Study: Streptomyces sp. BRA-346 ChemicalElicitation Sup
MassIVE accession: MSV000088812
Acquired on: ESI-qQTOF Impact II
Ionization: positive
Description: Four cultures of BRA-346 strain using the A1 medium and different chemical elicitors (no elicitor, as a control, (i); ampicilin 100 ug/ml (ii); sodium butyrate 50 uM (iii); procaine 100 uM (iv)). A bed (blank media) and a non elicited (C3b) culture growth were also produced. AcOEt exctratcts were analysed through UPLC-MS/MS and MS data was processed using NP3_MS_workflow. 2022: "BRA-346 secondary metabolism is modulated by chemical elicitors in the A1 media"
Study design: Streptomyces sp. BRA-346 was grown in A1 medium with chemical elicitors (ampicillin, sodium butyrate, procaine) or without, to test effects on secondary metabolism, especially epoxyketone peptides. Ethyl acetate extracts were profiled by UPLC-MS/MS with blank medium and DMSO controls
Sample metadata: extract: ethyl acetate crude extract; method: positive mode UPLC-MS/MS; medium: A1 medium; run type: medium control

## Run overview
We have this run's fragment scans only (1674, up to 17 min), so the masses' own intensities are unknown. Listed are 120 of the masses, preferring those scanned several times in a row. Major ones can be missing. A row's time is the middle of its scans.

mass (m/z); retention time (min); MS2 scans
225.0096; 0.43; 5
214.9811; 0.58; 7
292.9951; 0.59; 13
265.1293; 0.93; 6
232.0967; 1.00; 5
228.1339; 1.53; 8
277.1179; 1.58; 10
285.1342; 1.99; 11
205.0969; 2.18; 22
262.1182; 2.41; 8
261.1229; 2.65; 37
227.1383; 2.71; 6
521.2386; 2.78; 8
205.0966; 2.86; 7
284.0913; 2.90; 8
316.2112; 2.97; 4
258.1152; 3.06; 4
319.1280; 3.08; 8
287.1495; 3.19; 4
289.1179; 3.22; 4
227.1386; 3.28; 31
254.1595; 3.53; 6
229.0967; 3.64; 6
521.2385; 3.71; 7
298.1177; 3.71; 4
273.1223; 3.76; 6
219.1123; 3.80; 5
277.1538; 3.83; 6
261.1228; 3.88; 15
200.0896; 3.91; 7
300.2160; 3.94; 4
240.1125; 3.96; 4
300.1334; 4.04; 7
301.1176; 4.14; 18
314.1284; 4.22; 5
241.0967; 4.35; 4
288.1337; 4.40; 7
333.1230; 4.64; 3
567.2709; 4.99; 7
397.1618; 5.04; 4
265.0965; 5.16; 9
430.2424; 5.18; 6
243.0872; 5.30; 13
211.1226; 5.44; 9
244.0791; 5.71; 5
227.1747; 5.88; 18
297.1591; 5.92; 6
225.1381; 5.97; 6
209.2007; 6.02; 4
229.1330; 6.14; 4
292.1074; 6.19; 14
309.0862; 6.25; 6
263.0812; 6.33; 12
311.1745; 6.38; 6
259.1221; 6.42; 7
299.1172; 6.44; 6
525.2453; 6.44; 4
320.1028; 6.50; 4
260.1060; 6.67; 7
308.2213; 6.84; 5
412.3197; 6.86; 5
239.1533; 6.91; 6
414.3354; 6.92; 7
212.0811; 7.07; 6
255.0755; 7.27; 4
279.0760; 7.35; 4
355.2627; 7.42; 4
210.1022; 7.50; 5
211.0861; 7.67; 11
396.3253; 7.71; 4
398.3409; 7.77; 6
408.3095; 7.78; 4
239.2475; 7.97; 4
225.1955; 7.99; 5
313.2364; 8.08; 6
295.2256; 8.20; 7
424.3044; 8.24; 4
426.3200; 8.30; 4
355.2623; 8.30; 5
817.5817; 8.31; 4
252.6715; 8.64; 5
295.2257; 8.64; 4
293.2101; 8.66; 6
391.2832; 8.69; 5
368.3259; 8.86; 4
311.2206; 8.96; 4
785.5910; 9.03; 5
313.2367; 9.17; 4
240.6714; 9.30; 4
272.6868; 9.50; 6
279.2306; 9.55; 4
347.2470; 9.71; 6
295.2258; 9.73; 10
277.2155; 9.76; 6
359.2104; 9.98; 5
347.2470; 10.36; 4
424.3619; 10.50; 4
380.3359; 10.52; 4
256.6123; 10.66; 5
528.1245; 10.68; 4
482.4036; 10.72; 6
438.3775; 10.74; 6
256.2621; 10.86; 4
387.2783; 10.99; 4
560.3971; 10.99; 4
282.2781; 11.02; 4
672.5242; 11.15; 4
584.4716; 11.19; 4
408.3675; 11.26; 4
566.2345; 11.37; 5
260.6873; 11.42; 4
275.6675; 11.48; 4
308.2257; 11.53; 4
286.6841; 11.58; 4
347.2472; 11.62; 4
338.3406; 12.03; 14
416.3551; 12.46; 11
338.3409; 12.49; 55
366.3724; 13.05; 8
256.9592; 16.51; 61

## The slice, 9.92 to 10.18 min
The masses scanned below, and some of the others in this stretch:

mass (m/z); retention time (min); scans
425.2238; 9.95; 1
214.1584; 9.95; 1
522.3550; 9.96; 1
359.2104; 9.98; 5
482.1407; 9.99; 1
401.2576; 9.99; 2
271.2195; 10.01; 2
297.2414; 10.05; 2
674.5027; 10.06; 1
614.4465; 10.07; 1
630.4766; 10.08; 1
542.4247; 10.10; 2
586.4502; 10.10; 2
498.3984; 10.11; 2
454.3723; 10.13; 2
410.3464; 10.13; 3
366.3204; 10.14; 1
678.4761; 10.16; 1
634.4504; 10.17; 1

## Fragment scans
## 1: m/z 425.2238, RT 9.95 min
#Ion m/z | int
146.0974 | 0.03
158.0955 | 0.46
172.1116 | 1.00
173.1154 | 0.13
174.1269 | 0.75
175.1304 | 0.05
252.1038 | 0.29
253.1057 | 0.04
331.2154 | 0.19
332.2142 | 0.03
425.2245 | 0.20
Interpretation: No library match. No confident formula. Fragments with one fitting formula: 174.1269 C12H16N+, 172.1116 C12H14N+, 158.0955 C11H12N+.

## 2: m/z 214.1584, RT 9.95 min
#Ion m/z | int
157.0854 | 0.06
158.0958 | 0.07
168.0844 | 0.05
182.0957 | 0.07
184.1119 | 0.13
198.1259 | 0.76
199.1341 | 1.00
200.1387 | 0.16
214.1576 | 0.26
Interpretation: C15H20N+; most likely C15H19N as [M+H]+. No structure assigned.
Fragment ions:
- m/z 158.0958 C11H12N+
- m/z 184.1119 C13H14N+
- m/z 199.1341 C14H17N+•
- m/z 214.1576 precursor

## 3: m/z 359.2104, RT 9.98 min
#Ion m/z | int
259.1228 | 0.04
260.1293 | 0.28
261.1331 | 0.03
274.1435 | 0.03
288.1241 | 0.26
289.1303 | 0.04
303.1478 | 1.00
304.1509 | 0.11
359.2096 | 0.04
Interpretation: Composition C24H27N2O+; not identified further.
Fragment ions:
- m/z 260.1293 C18H16N2+•
- m/z 288.1241 C19H16N2O+•
- m/z 303.1478 C20H19N2O+
- m/z 359.2096 precursor

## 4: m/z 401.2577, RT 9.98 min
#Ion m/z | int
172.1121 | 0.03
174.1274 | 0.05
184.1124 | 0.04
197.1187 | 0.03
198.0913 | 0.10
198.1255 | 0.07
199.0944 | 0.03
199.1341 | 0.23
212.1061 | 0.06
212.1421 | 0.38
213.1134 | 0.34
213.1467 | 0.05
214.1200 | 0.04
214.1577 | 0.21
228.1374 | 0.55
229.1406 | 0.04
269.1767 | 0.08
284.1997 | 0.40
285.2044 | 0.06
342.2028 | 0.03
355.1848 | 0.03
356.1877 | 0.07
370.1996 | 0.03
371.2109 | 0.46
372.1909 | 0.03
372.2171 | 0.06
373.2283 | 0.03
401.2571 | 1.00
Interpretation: Best ion formula, uncertain: C27H33N2O+.
Fragment ions:
- m/z 172.1121 C12H14N+
- m/z 174.1274 C12H16N+
- m/z 184.1124 C13H14N+
- m/z 198.0913 C13H12NO+
- m/z 199.1341 C14H17N+•
- m/z 212.1061 C14H14NO+
- m/z 212.1421 C15H18N+
- m/z 213.1134 C14H15NO+•
- m/z 214.1577 C15H20N+
- m/z 228.1374 C15H18NO+
- m/z 269.1767 C18H23NO+•
- m/z 284.1997 C19H26NO+
- m/z 371.2109 C25H27N2O+
- m/z 401.2571 precursor

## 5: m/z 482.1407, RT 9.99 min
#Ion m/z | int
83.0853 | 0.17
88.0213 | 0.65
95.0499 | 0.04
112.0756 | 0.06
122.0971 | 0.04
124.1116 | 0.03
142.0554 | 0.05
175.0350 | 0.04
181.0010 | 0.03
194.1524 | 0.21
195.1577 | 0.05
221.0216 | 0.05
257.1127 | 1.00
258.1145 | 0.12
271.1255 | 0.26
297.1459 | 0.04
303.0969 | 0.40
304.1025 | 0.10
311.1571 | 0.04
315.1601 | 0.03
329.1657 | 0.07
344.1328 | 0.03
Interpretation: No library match. No confident formula. Fragments with one fitting formula: 112.0756 C6H10NO+, 83.0853 C6H11+.

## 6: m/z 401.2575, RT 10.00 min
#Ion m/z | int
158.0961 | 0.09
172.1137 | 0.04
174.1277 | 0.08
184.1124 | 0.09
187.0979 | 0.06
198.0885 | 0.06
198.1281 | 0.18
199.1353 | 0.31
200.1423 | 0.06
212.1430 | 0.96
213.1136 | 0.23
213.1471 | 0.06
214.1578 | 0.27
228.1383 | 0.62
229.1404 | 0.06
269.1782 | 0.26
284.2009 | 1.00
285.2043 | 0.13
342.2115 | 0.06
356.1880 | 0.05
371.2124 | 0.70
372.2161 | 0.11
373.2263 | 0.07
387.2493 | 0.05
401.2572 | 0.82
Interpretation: Best ion formula, uncertain: C27H33N2O+.
Fragment ions:
- m/z 158.0961 C11H12N+
- m/z 174.1277 C12H16N+
- m/z 184.1124 C13H14N+
- m/z 198.1281 C14H16N+
- m/z 199.1353 C14H17N+•
- m/z 200.1423 C14H18N+
- m/z 212.1430 C15H18N+
- m/z 213.1136 C14H15NO+•
- m/z 214.1578 C15H20N+
- m/z 228.1383 C15H18NO+
- m/z 284.2009 C19H26NO+
- m/z 371.2124 C25H27N2O+
- m/z 373.2263 C25H29N2O+
- m/z 401.2572 precursor

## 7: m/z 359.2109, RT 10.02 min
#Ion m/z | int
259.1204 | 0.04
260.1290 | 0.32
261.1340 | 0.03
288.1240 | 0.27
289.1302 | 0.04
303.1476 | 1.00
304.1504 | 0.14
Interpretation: Composition C24H27N2O+; not identified further.
Fragment ions:
- m/z 260.1290 C18H16N2+•
- m/z 288.1240 C19H16N2O+•
- m/z 303.1476 C20H19N2O+

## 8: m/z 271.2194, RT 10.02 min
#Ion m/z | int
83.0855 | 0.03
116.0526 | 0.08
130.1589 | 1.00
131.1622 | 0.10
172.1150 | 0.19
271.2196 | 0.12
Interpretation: C15H31N2S+; most likely C15H30N2S as [M+H]+. No structure assigned.
Chance of each structure for C15H30N2S [M+H]+:
- 1,1-dibutyl-3-cyclohexylthiourea, CCCCN(CCCC)C(=S)NC1CCCCC1 0.36
- 3-cyclohexyl-1,1-bis(2-methylpropyl)thiourea, CC(C)CN(CC(C)C)C(=S)NC1CCCCC1 0.15
- none of these 0.49
Fragment ions:
- m/z 116.0526 C5H10NS+
- m/z 130.1589 C8H20N+
- m/z 172.1150 C9H18NS+
- m/z 271.2196 precursor

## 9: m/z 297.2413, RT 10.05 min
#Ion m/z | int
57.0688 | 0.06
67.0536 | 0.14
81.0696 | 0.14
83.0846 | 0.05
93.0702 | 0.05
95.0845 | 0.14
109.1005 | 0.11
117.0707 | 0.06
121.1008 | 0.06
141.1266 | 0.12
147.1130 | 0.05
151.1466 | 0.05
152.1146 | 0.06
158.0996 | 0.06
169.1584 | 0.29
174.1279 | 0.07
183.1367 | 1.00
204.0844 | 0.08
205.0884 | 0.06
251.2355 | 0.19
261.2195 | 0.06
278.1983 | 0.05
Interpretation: C18H33O3+; most likely C18H32O3 as [M+H]+. No structure assigned.
Fragment ions:
- m/z 57.0688 C4H9+
- m/z 67.0536 C5H7+
- m/z 81.0696 C6H9+
- m/z 83.0846 C6H11+
- m/z 93.0702 C7H9+
- m/z 95.0845 C7H11+
- m/z 109.1005 C8H13+
- m/z 121.1008 C9H13+
- m/z 141.1266 C9H17O+
- m/z 169.1584 C11H21O+
- m/z 183.1367 C11H19O2+
- m/z 251.2355 C17H31O+
- m/z 261.2195 C18H29O+

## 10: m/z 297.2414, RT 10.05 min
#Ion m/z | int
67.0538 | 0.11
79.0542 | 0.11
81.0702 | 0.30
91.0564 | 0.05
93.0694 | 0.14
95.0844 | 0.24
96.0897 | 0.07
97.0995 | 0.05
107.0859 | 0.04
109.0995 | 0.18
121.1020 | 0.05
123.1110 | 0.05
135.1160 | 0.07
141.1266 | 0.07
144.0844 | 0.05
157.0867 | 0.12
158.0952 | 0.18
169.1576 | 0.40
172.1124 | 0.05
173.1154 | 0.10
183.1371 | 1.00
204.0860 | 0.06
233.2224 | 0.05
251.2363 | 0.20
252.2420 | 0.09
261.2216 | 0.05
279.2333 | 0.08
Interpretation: C18H33O3+; most likely C18H32O3 as [M+H]+. No structure assigned.
Fragment ions:
- m/z 67.0538 C5H7+
- m/z 79.0542 C6H7+
- m/z 81.0702 C6H9+
- m/z 93.0694 C7H9+
- m/z 95.0844 C7H11+
- m/z 107.0859 C8H11+
- m/z 135.1160 C10H15+
- m/z 141.1266 C9H17O+
- m/z 169.1576 C11H21O+
- m/z 183.1371 C11H19O2+
- m/z 251.2363 C17H31O+
- m/z 261.2216 C18H29O+

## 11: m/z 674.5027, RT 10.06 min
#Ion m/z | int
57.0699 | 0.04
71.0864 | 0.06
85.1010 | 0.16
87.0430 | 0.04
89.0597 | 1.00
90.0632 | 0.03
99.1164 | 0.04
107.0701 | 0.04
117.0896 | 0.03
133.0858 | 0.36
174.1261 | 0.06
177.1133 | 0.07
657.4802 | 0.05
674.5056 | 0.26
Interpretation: Tentatively CCCCCCCCCCCOCCOCCOCCOCCOCCOCCOCCOCCOCCOCCOCCO or a related isomer (C33H68O12, [M+NH4]+).
Fragment ions:
- m/z 85.1010 C6H13+
- m/z 89.0597 C4H9O2+
- m/z 99.1164 C7H15+
- m/z 133.0858 C6H13O3+
- m/z 674.5056 precursor

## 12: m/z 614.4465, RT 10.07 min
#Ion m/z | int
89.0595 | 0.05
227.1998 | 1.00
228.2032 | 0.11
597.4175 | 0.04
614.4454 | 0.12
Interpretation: Likely CCCCCCCCCCCC(=O)OCCOCCOCCOCCOCCOCCOCCOCCOCCO or a close isomer (C30H60O11, [M+NH4]+).
Fragment ions:
- m/z 89.0595 C4H9O2+
- m/z 227.1998 C14H27O2+
- m/z 614.4454 precursor

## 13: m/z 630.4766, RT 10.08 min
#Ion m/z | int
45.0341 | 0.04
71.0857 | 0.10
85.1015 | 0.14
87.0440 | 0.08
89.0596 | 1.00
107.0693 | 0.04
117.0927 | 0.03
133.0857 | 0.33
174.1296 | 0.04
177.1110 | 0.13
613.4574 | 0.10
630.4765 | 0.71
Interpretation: Tentatively CCCCCCCCCCCOCCOCCOCCOCCOCCOCCOCCOCCOCCOCCO or a related isomer (C31H64O11, [M+NH4]+).
Fragment ions:
- m/z 71.0857 C5H11+
- m/z 85.1015 C6H13+
- m/z 87.0440 C4H7O2+
- m/z 89.0596 C4H9O2+
- m/z 133.0857 C6H13O3+
- m/z 177.1110 C8H17O4+
- m/z 630.4765 precursor

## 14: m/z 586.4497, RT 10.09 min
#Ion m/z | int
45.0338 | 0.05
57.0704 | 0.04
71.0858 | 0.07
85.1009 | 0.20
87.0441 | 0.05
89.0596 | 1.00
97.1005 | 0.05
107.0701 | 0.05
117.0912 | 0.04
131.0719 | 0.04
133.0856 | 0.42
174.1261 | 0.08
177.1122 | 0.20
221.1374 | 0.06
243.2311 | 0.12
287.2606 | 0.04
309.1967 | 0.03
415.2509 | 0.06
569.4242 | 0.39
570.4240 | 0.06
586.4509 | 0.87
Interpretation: Tentatively CCCCCCCCCCCOCCOCCOCCOCCOCCOCCOCCOCCOCCO or a related isomer (C29H60O10, [M+NH4]+). Likely class: Organooxygen compounds.
Fragment ions:
- m/z 45.0338 C2H5O+
- m/z 71.0858 C5H11+
- m/z 85.1009 C6H13+
- m/z 87.0441 C4H7O2+
- m/z 89.0596 C4H9O2+
- m/z 97.1005 C7H13+
- m/z 107.0701 C4H11O3+
- m/z 117.0912 C6H13O2+
- m/z 133.0856 C6H13O3+
- m/z 177.1122 C8H17O4+
- m/z 221.1374 C10H21O5+
- m/z 243.2311 C15H31O2+
- m/z 415.2509 C18H39O10+
- m/z 569.4242 C29H61O10+
- m/z 586.4509 precursor

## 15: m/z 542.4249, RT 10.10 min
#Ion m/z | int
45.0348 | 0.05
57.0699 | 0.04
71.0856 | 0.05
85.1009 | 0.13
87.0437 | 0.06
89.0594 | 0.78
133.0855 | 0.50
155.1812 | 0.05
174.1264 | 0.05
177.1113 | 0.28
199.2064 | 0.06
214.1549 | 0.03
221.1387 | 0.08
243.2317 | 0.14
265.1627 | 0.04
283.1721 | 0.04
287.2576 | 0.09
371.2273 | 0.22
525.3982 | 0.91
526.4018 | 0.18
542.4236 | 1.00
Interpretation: C27H60NO9+; most likely C27H56O9 as [M+NH4]+. No structure assigned. Likely class: Organooxygen compounds.
Chance of each structure for C27H56O9 [M+NH4]+:
- CCCCCCCCCCCOCCOCCOCCOCCOCCOCCOCCOCCO 0.50
- none of these 0.50
Fragment ions:
- m/z 57.0699 C4H9+
- m/z 71.0856 C5H11+
- m/z 85.1009 C6H13+
- m/z 87.0437 C4H7O2+
- m/z 89.0594 C4H9O2+
- m/z 133.0855 C6H13O3+
- m/z 174.1264 C12H16N+
- m/z 177.1113 C8H17O4+
- m/z 221.1387 C10H21O5+
- m/z 243.2317 C15H31O2+
- m/z 265.1627 C12H25O6+
- m/z 287.2576 C17H35O3+
- m/z 371.2273 C16H35O9+
- m/z 525.3982 C27H57O9+
- m/z 542.4236 precursor

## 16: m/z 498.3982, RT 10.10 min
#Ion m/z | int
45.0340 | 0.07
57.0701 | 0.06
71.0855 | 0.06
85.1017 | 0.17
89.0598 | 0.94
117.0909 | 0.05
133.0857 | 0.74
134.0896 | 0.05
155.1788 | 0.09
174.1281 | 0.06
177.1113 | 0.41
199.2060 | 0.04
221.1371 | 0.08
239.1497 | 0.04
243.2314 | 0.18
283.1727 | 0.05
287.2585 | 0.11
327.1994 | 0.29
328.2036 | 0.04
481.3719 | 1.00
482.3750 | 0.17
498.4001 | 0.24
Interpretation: Tentatively CCCCCCCCCCCOCCOCCOCCOCCOCCOCCOCCO or a related isomer (C25H52O8, [M+NH4]+). Likely class: Organooxygen compounds.
Fragment ions:
- m/z 45.0340 C2H5O+
- m/z 57.0701 C4H9+
- m/z 71.0855 C5H11+
- m/z 85.1017 C6H13+
- m/z 89.0598 C4H9O2+
- m/z 117.0909 C6H13O2+
- m/z 133.0857 C6H13O3+
- m/z 155.1788 C11H23+
- m/z 174.1281 C12H16N+
- m/z 177.1113 C8H17O4+
- m/z 221.1371 C10H21O5+
- m/z 243.2314 C15H31O2+
- m/z 327.1994 C14H31O8+
- m/z 481.3719 C25H53O8+
- m/z 498.4001 precursor

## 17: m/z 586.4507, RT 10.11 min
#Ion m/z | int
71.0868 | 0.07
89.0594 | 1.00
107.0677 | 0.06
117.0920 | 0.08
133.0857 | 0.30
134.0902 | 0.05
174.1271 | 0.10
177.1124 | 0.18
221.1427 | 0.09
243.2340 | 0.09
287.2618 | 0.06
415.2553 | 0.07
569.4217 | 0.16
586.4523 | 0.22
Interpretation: C29H64NO10+; most likely C29H60O10 as [M+NH4]+. No structure assigned.
Chance of each structure for C29H60O10 [M+NH4]+:
- CCCCCCCCCCCOCCOCCOCCOCCOCCOCCOCCOCCOCCO 0.52
- none of these 0.48
Fragment ions:
- m/z 89.0594 C4H9O2+
- m/z 133.0857 C6H13O3+
- m/z 174.1271 C12H16N+
- m/z 177.1124 C8H17O4+
- m/z 586.4523 precursor

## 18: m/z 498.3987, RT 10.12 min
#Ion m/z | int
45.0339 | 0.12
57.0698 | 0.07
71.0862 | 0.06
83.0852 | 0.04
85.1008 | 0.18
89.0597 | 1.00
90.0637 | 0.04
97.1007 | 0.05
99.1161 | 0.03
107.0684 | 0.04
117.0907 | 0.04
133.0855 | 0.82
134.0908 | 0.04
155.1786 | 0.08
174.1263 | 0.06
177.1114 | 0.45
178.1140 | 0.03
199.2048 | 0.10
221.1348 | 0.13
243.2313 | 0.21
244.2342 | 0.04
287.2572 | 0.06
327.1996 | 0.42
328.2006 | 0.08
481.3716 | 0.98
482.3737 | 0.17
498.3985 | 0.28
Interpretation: Tentatively CCCCCCCCCCCOCCOCCOCCOCCOCCOCCOCCO or a related isomer (C25H52O8, [M+NH4]+). Likely class: Organooxygen compounds.
Fragment ions:
- m/z 45.0339 C2H5O+
- m/z 57.0698 C4H9+
- m/z 71.0862 C5H11+
- m/z 83.0852 C6H11+
- m/z 85.1008 C6H13+
- m/z 89.0597 C4H9O2+
- m/z 97.1007 C7H13+
- m/z 133.0855 C6H13O3+
- m/z 155.1786 C11H23+
- m/z 174.1263 C12H16N+
- m/z 177.1114 C8H17O4+
- m/z 199.2048 C13H27O+
- m/z 243.2313 C15H31O2+
- m/z 327.1996 C14H31O8+
- m/z 481.3716 C25H53O8+
- m/z 498.3985 precursor

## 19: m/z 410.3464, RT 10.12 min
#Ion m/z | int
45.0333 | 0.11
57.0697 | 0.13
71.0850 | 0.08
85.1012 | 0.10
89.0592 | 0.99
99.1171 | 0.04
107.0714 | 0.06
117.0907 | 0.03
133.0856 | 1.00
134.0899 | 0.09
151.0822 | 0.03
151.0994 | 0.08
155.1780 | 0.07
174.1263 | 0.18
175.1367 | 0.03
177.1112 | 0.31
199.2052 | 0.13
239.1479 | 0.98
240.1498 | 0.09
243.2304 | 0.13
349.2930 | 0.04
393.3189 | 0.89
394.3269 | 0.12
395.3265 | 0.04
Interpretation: Tentatively 2-[2-[2-[2-(2-undecoxyethoxy)ethoxy]ethoxy]ethoxy]ethanol, CCCCCCCCCCCOCCOCCOCCOCCOCCO or a related isomer (C21H44O6, [M+NH4]+). Likely class: Organooxygen compounds.
Fragment ions:
- m/z 45.0333 C2H5O+
- m/z 57.0697 C4H9+
- m/z 71.0850 C5H11+
- m/z 85.1012 C6H13+
- m/z 155.1780 C11H23+
- m/z 174.1263 C12H16N+
- m/z 199.2052 C13H27O+
- m/z 239.1479 C10H23O6+
- m/z 349.2930 C19H41O5+
- m/z 393.3189 C21H45O6+

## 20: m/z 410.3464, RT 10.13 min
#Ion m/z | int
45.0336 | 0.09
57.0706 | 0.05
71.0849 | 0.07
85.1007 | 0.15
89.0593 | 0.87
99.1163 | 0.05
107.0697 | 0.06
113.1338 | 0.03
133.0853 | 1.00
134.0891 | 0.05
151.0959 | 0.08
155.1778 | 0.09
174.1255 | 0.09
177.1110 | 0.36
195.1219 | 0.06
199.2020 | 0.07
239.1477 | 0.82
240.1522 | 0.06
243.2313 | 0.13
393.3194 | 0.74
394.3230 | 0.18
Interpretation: Tentatively 2-[2-[2-[2-(2-undecoxyethoxy)ethoxy]ethoxy]ethoxy]ethanol, CCCCCCCCCCCOCCOCCOCCOCCOCCO or a related isomer (C21H44O6, [M+NH4]+). Likely class: Organooxygen compounds.
Fragment ions:
- m/z 45.0336 C2H5O+
- m/z 57.0706 C4H9+
- m/z 71.0849 C5H11+
- m/z 85.1007 C6H13+
- m/z 99.1163 C7H15+
- m/z 107.0697 C4H11O3+
- m/z 151.0959 C6H15O4+
- m/z 195.1219 C8H19O5+
- m/z 239.1477 C10H23O6+
- m/z 393.3194 C21H45O6+

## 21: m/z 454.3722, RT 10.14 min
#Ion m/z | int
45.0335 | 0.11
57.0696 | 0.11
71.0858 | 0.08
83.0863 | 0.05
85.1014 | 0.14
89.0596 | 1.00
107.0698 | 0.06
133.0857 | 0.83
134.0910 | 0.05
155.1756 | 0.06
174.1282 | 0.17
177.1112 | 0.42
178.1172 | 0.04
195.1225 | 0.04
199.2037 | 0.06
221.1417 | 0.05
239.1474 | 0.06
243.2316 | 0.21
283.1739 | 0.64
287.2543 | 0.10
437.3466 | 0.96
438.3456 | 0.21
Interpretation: C23H52NO7+; most likely C23H48O7 as [M+NH4]+. No structure assigned. Likely class: Organooxygen compounds.
Chance of each structure for C23H48O7 [M+NH4]+:
- CCCCCCCCCCCOCCOCCOCCOCCOCCOCCO 0.39
- CCCCCCCCCC(C)OCCOCCOCCOCCOCCOCCO (in silico) 0.03
- none of these 0.58
Fragment ions:
- m/z 45.0335 C2H5O+
- m/z 57.0696 C4H9+
- m/z 71.0858 C5H11+
- m/z 83.0863 C6H11+
- m/z 85.1014 C6H13+
- m/z 89.0596 C4H9O2+
- m/z 107.0698 C4H11O3+
- m/z 133.0857 C6H13O3+
- m/z 174.1282 C12H16N+
- m/z 177.1112 C8H17O4+
- m/z 195.1225 C8H19O5+
- m/z 239.1474 C10H23O6+
- m/z 243.2316 C15H31O2+
- m/z 283.1739 C12H27O7+
- m/z 437.3466 C23H49O7+

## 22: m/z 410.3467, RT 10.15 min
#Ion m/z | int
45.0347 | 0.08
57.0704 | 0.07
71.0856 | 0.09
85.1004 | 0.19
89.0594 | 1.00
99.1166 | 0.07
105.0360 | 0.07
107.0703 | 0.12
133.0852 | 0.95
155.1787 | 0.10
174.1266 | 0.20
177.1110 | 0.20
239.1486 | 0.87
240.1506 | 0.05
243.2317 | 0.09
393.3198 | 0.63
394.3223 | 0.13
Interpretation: Composition C21H48NO6+; not identified further.
Fragment ions:
- m/z 57.0704 C4H9+
- m/z 71.0856 C5H11+
- m/z 85.1004 C6H13+
- m/z 99.1166 C7H15+
- m/z 107.0703 C4H11O3+
- m/z 155.1787 C11H23+
- m/z 174.1266 C12H16N+
- m/z 239.1486 C10H23O6+
- m/z 393.3198 C21H45O6+

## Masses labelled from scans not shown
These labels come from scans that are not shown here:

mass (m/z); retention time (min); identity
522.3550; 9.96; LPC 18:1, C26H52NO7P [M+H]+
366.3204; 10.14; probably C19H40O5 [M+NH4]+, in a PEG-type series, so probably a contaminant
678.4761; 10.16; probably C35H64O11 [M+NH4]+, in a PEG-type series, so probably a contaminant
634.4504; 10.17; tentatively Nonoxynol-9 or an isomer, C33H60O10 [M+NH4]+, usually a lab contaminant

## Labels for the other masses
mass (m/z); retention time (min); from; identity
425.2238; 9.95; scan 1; unknown
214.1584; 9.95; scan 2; probably C15H19N [M+H]+
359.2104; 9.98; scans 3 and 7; C24H27N2O+
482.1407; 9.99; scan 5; unknown
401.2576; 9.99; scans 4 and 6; tentatively C27H33N2O+
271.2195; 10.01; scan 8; probably C15H30N2S [M+H]+
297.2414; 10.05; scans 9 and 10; probably C18H32O3 [M+H]+
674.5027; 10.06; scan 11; tentatively CCCCCCCCCCCOCCOCCOCCOCCOCCOCCOCCOCCOCCOCCOCCO or an isomer, C33H68O12 [M+NH4]+, usually a lab contaminant
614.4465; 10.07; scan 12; likely CCCCCCCCCCCC(=O)OCCOCCOCCOCCOCCOCCOCCOCCOCCO or an isomer, C30H60O11 [M+NH4]+, usually a lab contaminant
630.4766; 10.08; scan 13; tentatively CCCCCCCCCCCOCCOCCOCCOCCOCCOCCOCCOCCOCCOCCO or an isomer, C31H64O11 [M+NH4]+, usually a lab contaminant
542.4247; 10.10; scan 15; probably C27H56O9 [M+NH4]+, in a PEG-type series, so probably a contaminant
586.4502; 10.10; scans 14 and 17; tentatively CCCCCCCCCCCOCCOCCOCCOCCOCCOCCOCCOCCOCCO or an isomer, C29H60O10 [M+NH4]+, usually a lab contaminant
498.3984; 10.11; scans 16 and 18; tentatively CCCCCCCCCCCOCCOCCOCCOCCOCCOCCOCCO or an isomer, C25H52O8 [M+NH4]+, usually a lab contaminant
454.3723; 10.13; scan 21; probably C23H48O7 [M+NH4]+, in a PEG-type series, so probably a contaminant
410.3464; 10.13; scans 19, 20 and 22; tentatively 2-[2-[2-[2-(2-undecoxyethoxy)ethoxy]ethoxy]ethoxy]ethanol or an isomer, C21H44O6 [M+NH4]+, usually a lab contaminant